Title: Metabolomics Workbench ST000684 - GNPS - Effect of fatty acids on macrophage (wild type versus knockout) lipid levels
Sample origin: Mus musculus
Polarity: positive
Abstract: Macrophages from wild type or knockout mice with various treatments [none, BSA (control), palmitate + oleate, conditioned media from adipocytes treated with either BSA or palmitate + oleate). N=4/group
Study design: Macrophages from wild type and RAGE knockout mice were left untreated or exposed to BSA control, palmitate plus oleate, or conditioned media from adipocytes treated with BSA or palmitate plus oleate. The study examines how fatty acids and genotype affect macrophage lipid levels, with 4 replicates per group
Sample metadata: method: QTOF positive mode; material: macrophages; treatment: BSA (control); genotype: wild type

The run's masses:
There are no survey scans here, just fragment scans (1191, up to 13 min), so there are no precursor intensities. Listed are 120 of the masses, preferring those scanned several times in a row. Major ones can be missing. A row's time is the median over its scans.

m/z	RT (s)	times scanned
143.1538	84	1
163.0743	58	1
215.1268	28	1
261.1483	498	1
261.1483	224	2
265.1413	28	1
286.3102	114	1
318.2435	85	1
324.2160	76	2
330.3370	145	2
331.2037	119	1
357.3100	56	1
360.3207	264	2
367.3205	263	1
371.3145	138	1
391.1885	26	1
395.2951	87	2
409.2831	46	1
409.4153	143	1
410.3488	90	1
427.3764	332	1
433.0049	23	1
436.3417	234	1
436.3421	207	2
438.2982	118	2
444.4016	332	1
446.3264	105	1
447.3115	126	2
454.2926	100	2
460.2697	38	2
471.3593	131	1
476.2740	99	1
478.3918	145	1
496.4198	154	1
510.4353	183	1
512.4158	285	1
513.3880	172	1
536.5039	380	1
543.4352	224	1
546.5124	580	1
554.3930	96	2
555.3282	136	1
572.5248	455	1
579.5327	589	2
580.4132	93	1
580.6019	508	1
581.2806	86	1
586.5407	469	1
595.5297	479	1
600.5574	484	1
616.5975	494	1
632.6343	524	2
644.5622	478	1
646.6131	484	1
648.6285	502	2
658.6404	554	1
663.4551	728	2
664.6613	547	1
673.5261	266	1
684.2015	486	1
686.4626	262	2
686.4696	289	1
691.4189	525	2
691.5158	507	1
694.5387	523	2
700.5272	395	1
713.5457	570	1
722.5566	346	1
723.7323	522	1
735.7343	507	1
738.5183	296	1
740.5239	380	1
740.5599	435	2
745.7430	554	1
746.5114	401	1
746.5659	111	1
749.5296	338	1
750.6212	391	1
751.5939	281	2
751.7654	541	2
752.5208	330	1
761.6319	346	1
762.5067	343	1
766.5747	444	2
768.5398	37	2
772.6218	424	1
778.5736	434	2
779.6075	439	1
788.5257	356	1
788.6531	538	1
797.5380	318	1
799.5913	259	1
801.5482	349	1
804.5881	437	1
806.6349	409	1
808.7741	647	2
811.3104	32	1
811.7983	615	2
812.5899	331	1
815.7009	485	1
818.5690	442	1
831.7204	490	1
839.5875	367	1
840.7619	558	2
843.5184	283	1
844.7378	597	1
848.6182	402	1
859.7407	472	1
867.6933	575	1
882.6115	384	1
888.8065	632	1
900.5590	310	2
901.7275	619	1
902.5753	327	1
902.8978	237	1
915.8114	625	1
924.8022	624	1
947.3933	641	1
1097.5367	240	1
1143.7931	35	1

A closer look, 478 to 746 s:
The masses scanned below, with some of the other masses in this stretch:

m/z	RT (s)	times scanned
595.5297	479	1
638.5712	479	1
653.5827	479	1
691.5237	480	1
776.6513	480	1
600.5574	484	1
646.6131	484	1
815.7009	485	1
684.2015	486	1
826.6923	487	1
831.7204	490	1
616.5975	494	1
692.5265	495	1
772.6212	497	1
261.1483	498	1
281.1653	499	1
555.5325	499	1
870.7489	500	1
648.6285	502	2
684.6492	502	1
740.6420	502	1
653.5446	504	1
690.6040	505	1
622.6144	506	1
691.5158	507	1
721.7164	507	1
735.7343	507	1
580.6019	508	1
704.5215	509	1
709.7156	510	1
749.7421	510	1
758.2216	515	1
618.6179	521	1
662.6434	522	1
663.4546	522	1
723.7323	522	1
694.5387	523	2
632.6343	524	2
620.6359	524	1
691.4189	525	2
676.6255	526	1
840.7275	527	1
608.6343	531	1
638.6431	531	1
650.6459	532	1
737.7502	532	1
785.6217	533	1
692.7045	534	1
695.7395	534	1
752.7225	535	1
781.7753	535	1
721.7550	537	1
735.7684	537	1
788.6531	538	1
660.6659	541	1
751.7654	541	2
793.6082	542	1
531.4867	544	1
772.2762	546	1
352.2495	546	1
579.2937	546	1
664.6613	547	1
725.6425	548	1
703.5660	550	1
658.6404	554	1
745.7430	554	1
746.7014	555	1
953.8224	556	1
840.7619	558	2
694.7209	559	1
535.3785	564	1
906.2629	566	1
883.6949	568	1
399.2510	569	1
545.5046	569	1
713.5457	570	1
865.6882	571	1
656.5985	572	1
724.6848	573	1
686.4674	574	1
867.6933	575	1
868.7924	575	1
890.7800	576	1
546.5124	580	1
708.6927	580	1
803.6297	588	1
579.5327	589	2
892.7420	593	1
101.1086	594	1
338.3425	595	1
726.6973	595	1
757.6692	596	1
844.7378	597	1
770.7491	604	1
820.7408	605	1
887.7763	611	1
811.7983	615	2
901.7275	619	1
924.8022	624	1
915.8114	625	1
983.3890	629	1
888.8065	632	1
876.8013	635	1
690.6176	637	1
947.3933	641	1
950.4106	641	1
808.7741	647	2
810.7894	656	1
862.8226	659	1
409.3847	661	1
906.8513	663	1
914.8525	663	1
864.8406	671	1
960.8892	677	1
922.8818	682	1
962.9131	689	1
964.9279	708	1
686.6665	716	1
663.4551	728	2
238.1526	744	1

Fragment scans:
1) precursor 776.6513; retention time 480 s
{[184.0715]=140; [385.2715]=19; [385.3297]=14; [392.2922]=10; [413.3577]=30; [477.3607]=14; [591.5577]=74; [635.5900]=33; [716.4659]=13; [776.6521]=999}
The ion is C44H91NO7P+.

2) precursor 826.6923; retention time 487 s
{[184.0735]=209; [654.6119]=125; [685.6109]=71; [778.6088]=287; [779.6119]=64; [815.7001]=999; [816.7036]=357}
Ion formula probably C49H94NO8+. The selected precursor is its M+2 isotope peak.

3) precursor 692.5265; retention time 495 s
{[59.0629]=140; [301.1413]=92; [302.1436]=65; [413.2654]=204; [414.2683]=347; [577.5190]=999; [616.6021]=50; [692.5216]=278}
Ion formula probably C37H75NO8P+.
Annotated peaks:
m/z 301.1413 C11H26O7P+
m/z 413.2654 C19H42O7P+
m/z 692.5216 precursor

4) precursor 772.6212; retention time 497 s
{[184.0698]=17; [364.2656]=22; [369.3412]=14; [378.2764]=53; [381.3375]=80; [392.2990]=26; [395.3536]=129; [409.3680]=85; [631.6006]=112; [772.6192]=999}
The ion is C44H87NO7P+. Class: Glycerophospholipids.
Annotated peaks:
m/z 364.2656 C25H34NO+
m/z 369.3412 C26H43N+•
m/z 378.2764 C19H41NO4P+
m/z 381.3375 C24H45O3+
m/z 395.3536 C25H47O3+
m/z 409.3680 C26H49O3+
m/z 631.6006 C42H79O3+
m/z 772.6192 precursor

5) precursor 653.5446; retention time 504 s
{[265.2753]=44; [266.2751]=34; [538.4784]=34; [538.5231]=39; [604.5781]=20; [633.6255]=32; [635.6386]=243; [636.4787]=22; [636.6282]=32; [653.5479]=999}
Ion formula probably C41H74NaO4+. Another ion of the same compound would help confirm this.

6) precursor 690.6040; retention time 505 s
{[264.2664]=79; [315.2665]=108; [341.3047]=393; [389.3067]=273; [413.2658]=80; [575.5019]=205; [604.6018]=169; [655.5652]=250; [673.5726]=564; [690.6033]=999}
The ion is C43H80NO5+.
Annotated peaks:
m/z 315.2665 C22H35O+
m/z 341.3047 C21H41O3+
m/z 389.3067 C25H41O3+
m/z 575.5019 C37H67O4+
m/z 604.6018 C40H78NO2+ loss of C3H2O3
m/z 655.5652 C43H75O4+ loss of H2O + NH3
m/z 690.6033 precursor

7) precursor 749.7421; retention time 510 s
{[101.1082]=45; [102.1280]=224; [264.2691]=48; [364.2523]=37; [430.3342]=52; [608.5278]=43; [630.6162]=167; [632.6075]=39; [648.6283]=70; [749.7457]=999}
Small ions: 102.1280 C6H16N+, 101.1082 C5H13N2+. Formula: undetermined. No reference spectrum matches.

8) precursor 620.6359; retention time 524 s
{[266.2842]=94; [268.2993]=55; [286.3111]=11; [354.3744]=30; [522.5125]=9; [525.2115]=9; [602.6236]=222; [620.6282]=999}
Mass differences fit H2O to 602.6236. Tentative formulas, best first: C41H82NO2+, score 0.96. Assuming C41H82NO2+: assigned product ions: 602.6236 C41H80NO+, 354.3744 C23H48NO+, 286.3111 C18H40NO+, 268.2993 C18H38N+, 266.2842 C18H36N+. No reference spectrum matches.

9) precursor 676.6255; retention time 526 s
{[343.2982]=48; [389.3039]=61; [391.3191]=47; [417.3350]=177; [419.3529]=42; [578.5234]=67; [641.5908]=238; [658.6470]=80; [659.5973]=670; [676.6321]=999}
Mass differences fit NH3 to 659.5973, H2O + NH3 to 641.5908. Tentative formulas, best first: C43H82NO4+, score 0.91. The first would be C43H78O4 as [M+NH4]+. Assuming C43H82NO4+: assigned product ions: 659.5973 C43H79O4+, 641.5908 C43H77O3+, 419.3529 C27H47O3+, 391.3191 C25H43O3+, 343.2982 C24H39O+. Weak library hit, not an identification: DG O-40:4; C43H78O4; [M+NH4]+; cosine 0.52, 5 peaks.

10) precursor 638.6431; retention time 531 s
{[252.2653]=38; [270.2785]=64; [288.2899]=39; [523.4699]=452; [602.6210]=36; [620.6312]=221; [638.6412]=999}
Ion formula probably C41H84NO3+.

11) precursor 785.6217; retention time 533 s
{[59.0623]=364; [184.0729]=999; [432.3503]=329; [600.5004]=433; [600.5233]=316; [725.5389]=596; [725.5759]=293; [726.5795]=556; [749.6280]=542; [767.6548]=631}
Tentatively the lipid PC O-36:4 (C44H82NO7P, [M+NH4]+). This scan alone may not settle the call.
Annotated peaks:
m/z 184.0729 C5H15NO4P+
m/z 432.3503 C27H46NO3+
m/z 725.5389 C41H76NO7P+•
m/z 725.5759 C42H80NO6P+•
m/z 726.5795 C42H81NO6P+ loss of C2H5NO

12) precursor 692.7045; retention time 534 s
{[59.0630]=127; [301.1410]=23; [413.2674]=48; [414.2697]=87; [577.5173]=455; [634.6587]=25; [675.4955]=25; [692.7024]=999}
Ion formula probably C44H90N3O2+. Another ion of the same compound would help confirm this.

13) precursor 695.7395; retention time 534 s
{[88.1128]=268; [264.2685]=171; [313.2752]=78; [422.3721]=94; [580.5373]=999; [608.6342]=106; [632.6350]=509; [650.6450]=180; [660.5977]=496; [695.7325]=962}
Likely inorganic or metal-containing ion.

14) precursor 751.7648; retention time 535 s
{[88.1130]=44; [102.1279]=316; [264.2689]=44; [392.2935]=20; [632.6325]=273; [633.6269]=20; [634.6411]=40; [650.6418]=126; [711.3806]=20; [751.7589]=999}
Small ions: 102.1279 C6H16N+, 88.1130 C5H14N+. Tentative formulas, best first: C48H99N2O3+, score 0.23. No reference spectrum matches.

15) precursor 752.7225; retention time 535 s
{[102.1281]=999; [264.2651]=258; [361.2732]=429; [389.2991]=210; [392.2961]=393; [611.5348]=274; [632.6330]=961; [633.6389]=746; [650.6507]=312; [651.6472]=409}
Small ions: 102.1281 C6H16N+. Formula: undetermined. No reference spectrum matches.

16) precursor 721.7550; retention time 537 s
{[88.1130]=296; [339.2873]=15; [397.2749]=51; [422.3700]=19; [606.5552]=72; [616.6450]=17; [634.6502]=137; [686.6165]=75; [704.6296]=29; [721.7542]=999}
Small ions: 88.1130 C5H14N+. Tentative formulas, best first: C47H97N2O2+, score 0.15. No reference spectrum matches.

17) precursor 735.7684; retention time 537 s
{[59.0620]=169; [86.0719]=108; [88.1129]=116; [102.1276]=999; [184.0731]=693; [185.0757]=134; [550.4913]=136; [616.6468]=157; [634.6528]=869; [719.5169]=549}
Small ions: 102.1276 C6H16N+, 88.1129 C5H14N+. Formula: undetermined. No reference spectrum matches.

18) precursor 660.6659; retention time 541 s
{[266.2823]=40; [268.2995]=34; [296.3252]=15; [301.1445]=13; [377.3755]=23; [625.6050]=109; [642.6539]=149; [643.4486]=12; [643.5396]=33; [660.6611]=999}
Ion formula probably C44H86NO2+.

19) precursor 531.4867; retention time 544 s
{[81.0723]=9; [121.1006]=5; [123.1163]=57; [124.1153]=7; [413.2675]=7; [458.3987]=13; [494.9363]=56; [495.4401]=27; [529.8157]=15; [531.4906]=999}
Small ions: 123.1163 C9H15+, 121.1006 C9H13+. Formula: undetermined. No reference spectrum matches.

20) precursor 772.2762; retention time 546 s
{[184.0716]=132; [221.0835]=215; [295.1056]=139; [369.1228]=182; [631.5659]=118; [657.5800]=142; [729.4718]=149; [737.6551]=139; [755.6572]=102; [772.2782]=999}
Likely siloxane background ion. This scan alone may not settle the call.

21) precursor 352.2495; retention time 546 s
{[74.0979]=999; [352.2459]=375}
The ion is C20H34NO4+. This scan alone may not settle the call.

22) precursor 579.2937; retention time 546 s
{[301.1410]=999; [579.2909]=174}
[2M+Na]+ of C16H22O4; a weak lead is Dibutyl phthalate, CCCCOC(=O)c1ccccc1C(=O)OCCCC or something close to it. Another ion of the same compound would help confirm this.
Annotated peaks:
m/z 301.1410 C16H22NaO4+
m/z 579.2909 precursor

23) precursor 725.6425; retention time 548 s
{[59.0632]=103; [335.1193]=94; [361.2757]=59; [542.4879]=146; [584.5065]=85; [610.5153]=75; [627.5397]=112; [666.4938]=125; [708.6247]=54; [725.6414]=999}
The ion is C43H85N2O6+. Another ion of the same compound would help confirm this.

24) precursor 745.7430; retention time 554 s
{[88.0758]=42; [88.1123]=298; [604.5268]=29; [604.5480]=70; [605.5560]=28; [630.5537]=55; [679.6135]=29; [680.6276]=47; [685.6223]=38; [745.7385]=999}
Small ions: 88.1123 C5H14N+, 88.0758 C4H10NO+. Formula: undetermined. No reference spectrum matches.

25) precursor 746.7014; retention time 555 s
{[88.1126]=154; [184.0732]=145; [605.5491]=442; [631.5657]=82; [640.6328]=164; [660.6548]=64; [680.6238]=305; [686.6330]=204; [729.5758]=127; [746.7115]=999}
Small ions: 88.1126 C5H14N+. Formula: undetermined. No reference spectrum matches.

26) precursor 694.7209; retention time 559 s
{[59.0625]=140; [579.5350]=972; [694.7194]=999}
Likely inorganic or metal-containing ion.

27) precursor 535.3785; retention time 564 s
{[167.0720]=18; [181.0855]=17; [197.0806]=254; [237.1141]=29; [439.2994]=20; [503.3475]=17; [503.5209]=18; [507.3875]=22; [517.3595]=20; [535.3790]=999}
Formula: undetermined. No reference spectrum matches.

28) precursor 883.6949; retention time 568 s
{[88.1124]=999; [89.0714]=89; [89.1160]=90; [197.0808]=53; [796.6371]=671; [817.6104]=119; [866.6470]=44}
Ion formula probably C48H97N2NaO8P+. Another ion of the same compound would help confirm this.
Annotated peaks:
m/z 88.1124 C5H14N+
m/z 89.0714 C3H9N2O+

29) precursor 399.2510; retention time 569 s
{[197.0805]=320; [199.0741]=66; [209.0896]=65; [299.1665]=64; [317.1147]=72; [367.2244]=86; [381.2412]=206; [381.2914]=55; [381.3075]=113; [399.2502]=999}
Ion formula probably C18H40O7P+. This scan alone may not settle the call.

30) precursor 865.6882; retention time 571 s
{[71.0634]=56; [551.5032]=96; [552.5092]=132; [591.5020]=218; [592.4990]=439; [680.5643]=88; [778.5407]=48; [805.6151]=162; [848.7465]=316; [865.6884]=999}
Ion formula probably C53H94NaO7+. Another ion of the same compound would help confirm this.

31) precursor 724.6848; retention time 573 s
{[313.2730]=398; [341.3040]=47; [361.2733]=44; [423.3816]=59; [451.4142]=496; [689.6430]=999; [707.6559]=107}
The fragments point to diacylglycerol: DG 16:0_26:1, C45H86O5, [M+NH4]+.
Annotated peaks:
m/z 313.2730 C19H37O3+
m/z 341.3040 C21H41O3+
m/z 361.2733 C23H37O3+
m/z 423.3816 C27H51O3+
m/z 451.4142 C29H55O3+
m/z 689.6430 C45H85O4+ loss of H2O + NH3
m/z 707.6559 C45H87O5+ loss of NH3

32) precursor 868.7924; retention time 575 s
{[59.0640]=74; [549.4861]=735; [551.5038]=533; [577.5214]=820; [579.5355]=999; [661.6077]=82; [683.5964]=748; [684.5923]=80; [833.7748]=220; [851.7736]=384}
Ion formula probably C53H106NO7+. This scan alone may not settle the call.

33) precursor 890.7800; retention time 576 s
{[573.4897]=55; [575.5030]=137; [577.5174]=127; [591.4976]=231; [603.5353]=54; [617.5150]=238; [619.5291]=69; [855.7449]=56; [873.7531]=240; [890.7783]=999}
Ion formula probably C55H104NO7+.
Annotated peaks:
m/z 573.4897 C37H65O4+
m/z 575.5030 C37H67O4+
m/z 577.5174 C37H69O4+
m/z 591.4976 C37H67O5+
m/z 603.5353 C39H71O4+
m/z 617.5150 C39H69O5+
m/z 619.5291 C39H71O5+
m/z 855.7449 C55H99O6+ loss of H2O + NH3
m/z 873.7531 C55H101O7+ loss of NH3
m/z 890.7783 precursor

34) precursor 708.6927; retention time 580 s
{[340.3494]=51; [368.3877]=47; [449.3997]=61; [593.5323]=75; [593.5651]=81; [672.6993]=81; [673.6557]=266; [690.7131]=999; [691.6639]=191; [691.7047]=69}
Mass differences fit NH3 to 691.6639, H2O + NH3 to 673.6557. Formula: undetermined. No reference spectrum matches.

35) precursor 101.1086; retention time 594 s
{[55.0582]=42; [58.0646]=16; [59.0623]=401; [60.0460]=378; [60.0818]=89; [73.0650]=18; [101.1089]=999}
Mass differences fit C3H6 to 59.0623. Small ions: 60.0818 C3H10N+. Formula: undetermined. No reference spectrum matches.

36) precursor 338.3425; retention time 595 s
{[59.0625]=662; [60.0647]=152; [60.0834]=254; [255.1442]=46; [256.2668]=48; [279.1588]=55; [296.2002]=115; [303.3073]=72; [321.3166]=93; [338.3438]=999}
Mass differences fit NH3 to 321.3166. Formula: undetermined. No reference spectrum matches.

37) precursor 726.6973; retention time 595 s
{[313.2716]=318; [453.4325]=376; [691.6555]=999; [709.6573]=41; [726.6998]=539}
Lipid: DG 16:0_26:0 (C45H88O5, [M+NH4]+).
Annotated peaks:
m/z 453.4325 C29H57O3+
m/z 726.6998 precursor

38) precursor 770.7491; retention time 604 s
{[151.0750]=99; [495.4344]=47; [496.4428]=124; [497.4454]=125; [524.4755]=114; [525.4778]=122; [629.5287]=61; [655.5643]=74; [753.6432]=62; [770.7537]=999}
Formula: undetermined. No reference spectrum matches.

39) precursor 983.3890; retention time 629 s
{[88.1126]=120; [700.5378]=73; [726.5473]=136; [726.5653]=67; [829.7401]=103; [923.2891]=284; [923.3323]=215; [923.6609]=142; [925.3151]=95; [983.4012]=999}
Small ions: 88.1126 C5H14N+. Formula: undetermined. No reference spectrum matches.

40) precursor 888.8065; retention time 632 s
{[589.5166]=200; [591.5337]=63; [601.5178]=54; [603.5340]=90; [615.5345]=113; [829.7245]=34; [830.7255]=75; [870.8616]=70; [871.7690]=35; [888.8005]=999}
The ion is C56H106NO6+. Class: Glycerolipids.
Annotated peaks:
m/z 589.5166 C38H69O4+
m/z 591.5337 C38H71O4+
m/z 601.5178 C39H69O4+
m/z 603.5340 C39H71O4+
m/z 615.5345 C40H71O4+
m/z 829.7245 C53H97O6+ loss of C3H9N
m/z 830.7255 C52H96NO6+ loss of C4H10
m/z 888.8005 precursor

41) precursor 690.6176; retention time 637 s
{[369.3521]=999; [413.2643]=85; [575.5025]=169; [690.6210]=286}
CE 20:4, C47H76O2, [M+NH4]+; cholesteryl ester by its class-specific fragments.
Annotated peaks:
m/z 369.3521 C27H45+
m/z 690.6210 precursor

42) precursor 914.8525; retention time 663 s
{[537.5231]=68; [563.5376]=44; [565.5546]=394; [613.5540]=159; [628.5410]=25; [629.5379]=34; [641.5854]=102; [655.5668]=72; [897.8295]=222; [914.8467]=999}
Mass differences fit NH3 to 897.8295. Formula: undetermined. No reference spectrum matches. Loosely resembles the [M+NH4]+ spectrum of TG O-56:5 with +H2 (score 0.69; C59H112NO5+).

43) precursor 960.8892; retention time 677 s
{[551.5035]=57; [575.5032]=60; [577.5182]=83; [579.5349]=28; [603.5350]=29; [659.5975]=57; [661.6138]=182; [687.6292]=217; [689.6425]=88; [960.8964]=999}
Ion formula probably C61H118NO6+.
Annotated peaks:
m/z 551.5035 C35H67O4+
m/z 575.5032 C37H67O4+
m/z 577.5182 C37H69O4+
m/z 579.5349 C37H71O4+
m/z 603.5350 C39H71O4+
m/z 659.5975 C43H79O4+
m/z 661.6138 C43H81O4+
m/z 687.6292 C45H83O4+
m/z 689.6425 C45H85O4+
m/z 960.8964 precursor

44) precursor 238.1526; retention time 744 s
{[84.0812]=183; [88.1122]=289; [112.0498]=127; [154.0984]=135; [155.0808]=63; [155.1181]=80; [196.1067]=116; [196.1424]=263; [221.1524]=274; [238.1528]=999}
Mass differences fit C2H2O to 196.1424, C3H6 to 196.1067. Small ions: 112.0498 C4H6N3O+, 88.1122 C5H14N+, 84.0812 C5H10N+. Formula: undetermined. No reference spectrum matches.

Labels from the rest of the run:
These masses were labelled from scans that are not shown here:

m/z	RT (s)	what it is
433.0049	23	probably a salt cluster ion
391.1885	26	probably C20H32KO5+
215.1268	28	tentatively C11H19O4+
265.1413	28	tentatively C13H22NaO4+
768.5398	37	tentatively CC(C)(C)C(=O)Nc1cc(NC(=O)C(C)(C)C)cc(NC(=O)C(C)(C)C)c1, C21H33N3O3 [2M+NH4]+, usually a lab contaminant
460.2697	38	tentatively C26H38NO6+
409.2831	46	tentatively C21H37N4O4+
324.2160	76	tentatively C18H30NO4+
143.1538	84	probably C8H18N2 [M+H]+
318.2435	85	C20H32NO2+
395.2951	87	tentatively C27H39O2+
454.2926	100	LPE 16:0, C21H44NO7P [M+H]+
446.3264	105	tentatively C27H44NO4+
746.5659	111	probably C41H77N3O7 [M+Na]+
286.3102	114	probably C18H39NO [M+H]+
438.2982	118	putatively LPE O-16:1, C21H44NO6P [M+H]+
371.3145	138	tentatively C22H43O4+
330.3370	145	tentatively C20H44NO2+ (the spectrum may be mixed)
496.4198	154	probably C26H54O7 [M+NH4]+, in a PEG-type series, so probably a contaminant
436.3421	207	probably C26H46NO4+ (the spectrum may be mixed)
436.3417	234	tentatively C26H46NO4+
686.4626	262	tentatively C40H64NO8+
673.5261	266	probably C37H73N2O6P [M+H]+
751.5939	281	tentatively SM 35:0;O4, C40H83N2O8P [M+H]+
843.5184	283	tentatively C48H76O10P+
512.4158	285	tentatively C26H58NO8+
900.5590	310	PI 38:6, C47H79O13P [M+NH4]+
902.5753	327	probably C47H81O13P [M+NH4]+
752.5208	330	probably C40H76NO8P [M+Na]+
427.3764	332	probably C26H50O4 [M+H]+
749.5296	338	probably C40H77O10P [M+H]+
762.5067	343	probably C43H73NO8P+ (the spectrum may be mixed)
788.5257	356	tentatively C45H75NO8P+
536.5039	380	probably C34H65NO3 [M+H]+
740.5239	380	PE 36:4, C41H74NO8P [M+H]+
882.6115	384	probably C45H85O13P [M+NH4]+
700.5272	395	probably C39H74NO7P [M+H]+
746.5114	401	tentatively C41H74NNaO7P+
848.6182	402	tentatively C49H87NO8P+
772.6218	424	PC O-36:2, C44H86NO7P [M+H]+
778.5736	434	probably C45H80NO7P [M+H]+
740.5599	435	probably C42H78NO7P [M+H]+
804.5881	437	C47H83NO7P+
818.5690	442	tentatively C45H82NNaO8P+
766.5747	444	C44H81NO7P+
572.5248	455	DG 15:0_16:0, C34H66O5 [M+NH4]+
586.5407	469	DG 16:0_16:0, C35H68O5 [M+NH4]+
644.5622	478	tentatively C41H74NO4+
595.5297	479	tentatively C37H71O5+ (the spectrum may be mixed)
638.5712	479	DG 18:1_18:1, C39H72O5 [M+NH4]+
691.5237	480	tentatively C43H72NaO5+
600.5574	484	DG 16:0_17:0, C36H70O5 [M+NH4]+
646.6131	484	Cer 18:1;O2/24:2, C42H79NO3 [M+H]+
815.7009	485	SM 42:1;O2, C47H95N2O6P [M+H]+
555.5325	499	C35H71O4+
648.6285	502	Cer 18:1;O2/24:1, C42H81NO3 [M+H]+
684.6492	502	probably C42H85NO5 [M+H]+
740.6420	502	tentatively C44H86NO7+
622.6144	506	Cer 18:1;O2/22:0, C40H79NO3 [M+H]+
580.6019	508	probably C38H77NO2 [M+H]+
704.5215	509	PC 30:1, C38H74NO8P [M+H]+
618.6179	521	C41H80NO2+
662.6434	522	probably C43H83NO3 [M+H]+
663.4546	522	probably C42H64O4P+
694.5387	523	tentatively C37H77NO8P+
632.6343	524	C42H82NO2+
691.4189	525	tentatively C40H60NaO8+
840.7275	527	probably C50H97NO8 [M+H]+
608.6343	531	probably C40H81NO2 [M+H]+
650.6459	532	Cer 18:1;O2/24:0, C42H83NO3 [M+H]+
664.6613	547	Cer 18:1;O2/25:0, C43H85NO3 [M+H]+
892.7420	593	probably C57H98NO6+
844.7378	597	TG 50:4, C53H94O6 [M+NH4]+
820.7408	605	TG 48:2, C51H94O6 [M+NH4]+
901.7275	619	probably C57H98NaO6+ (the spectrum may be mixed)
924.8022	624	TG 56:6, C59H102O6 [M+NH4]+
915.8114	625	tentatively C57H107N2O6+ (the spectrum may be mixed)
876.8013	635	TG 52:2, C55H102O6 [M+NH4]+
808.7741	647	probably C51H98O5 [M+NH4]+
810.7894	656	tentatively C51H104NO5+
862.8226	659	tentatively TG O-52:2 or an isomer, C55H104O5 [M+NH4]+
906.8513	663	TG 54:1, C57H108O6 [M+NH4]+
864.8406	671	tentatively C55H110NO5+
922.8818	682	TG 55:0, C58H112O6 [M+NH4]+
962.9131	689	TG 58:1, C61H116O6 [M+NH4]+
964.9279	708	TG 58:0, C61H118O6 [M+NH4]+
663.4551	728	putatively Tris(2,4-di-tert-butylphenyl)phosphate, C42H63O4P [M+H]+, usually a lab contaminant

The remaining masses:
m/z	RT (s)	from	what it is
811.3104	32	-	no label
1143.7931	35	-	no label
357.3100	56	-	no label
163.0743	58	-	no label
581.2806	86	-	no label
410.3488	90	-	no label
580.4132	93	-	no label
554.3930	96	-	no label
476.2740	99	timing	probably [M+Na]+ of the molecule that gives 454.2926 (LPE 16:0)
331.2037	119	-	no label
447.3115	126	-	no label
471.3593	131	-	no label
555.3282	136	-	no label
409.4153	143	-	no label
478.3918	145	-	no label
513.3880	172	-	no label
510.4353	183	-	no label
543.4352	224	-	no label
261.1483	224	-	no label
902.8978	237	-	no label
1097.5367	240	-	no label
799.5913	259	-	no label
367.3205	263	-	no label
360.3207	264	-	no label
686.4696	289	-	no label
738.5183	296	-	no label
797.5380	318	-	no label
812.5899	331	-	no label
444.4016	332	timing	probably [M+NH4]+ of the molecule that gives 427.3764 (C26H50O4)
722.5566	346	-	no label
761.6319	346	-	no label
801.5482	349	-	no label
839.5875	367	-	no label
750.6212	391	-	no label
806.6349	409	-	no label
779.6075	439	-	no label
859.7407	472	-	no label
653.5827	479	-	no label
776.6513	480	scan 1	probably C44H91NO7P+
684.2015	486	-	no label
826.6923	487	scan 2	perhaps an isotope peak of C49H94NO8+
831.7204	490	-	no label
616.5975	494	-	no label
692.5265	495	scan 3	tentatively C37H75NO8P+
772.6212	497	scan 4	C44H87NO7P+
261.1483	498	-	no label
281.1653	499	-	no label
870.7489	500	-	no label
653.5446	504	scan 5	tentatively C41H74NaO4+
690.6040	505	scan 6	C43H80NO5+
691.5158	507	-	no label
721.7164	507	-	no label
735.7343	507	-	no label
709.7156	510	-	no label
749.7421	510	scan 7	no label
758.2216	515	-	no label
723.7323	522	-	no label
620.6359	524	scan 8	no label
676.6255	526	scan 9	no label
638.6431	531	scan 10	tentatively C41H84NO3+
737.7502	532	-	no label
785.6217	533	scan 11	tentatively PC O-36:4, C44H82NO7P [M+NH4]+
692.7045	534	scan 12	tentatively C44H90N3O2+
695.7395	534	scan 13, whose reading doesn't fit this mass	no label
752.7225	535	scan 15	no label
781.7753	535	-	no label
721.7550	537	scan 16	no label
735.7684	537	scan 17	no label
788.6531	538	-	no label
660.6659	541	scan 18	tentatively C44H86NO2+
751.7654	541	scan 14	no label
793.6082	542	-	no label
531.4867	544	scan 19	no label
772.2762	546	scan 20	probably a siloxane background ion
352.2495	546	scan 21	probably C20H34NO4+
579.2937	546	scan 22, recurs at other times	tentatively Dibutyl phthalate or an isomer, C16H22O4 [2M+Na]+, usually a lab contaminant (perhaps background, or a peak's tail)
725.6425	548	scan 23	probably C43H85N2O6+
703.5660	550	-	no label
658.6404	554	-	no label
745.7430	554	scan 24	no label
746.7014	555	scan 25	no label
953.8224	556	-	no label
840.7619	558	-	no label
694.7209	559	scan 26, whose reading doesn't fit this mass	no label
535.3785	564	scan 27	no label
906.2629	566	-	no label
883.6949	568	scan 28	tentatively C48H97N2NaO8P+
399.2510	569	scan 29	tentatively C18H40O7P+
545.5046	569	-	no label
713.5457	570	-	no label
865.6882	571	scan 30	tentatively C53H94NaO7+
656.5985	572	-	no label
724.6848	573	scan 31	DG 16:0_26:1, C45H86O5 [M+NH4]+
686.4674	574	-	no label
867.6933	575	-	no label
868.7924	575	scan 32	tentatively C53H106NO7+
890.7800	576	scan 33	tentatively C55H104NO7+
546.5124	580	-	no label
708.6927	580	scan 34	no label
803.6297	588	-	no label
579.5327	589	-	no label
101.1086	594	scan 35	no label
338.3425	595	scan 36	no label
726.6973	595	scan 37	DG 16:0_26:0, C45H88O5 [M+NH4]+
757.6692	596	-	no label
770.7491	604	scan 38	no label
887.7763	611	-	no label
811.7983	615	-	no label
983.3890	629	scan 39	no label
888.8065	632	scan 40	C56H106NO6+
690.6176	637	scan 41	CE 20:4, C47H76O2 [M+NH4]+
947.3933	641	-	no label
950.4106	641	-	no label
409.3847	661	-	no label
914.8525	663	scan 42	no label
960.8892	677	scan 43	tentatively C61H118NO6+
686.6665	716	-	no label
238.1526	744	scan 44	no label

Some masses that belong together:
- At 100 s, 2 masses probably come from one molecule, LPE 16:0 (C21H44NO7P): 454.2926 [M+H]+ and 476.2740 [M+Na]+.
- At 332 s, 2 masses probably come from one molecule, C26H50O4: 427.3764 [M+H]+ and 444.4016 [M+NH4]+.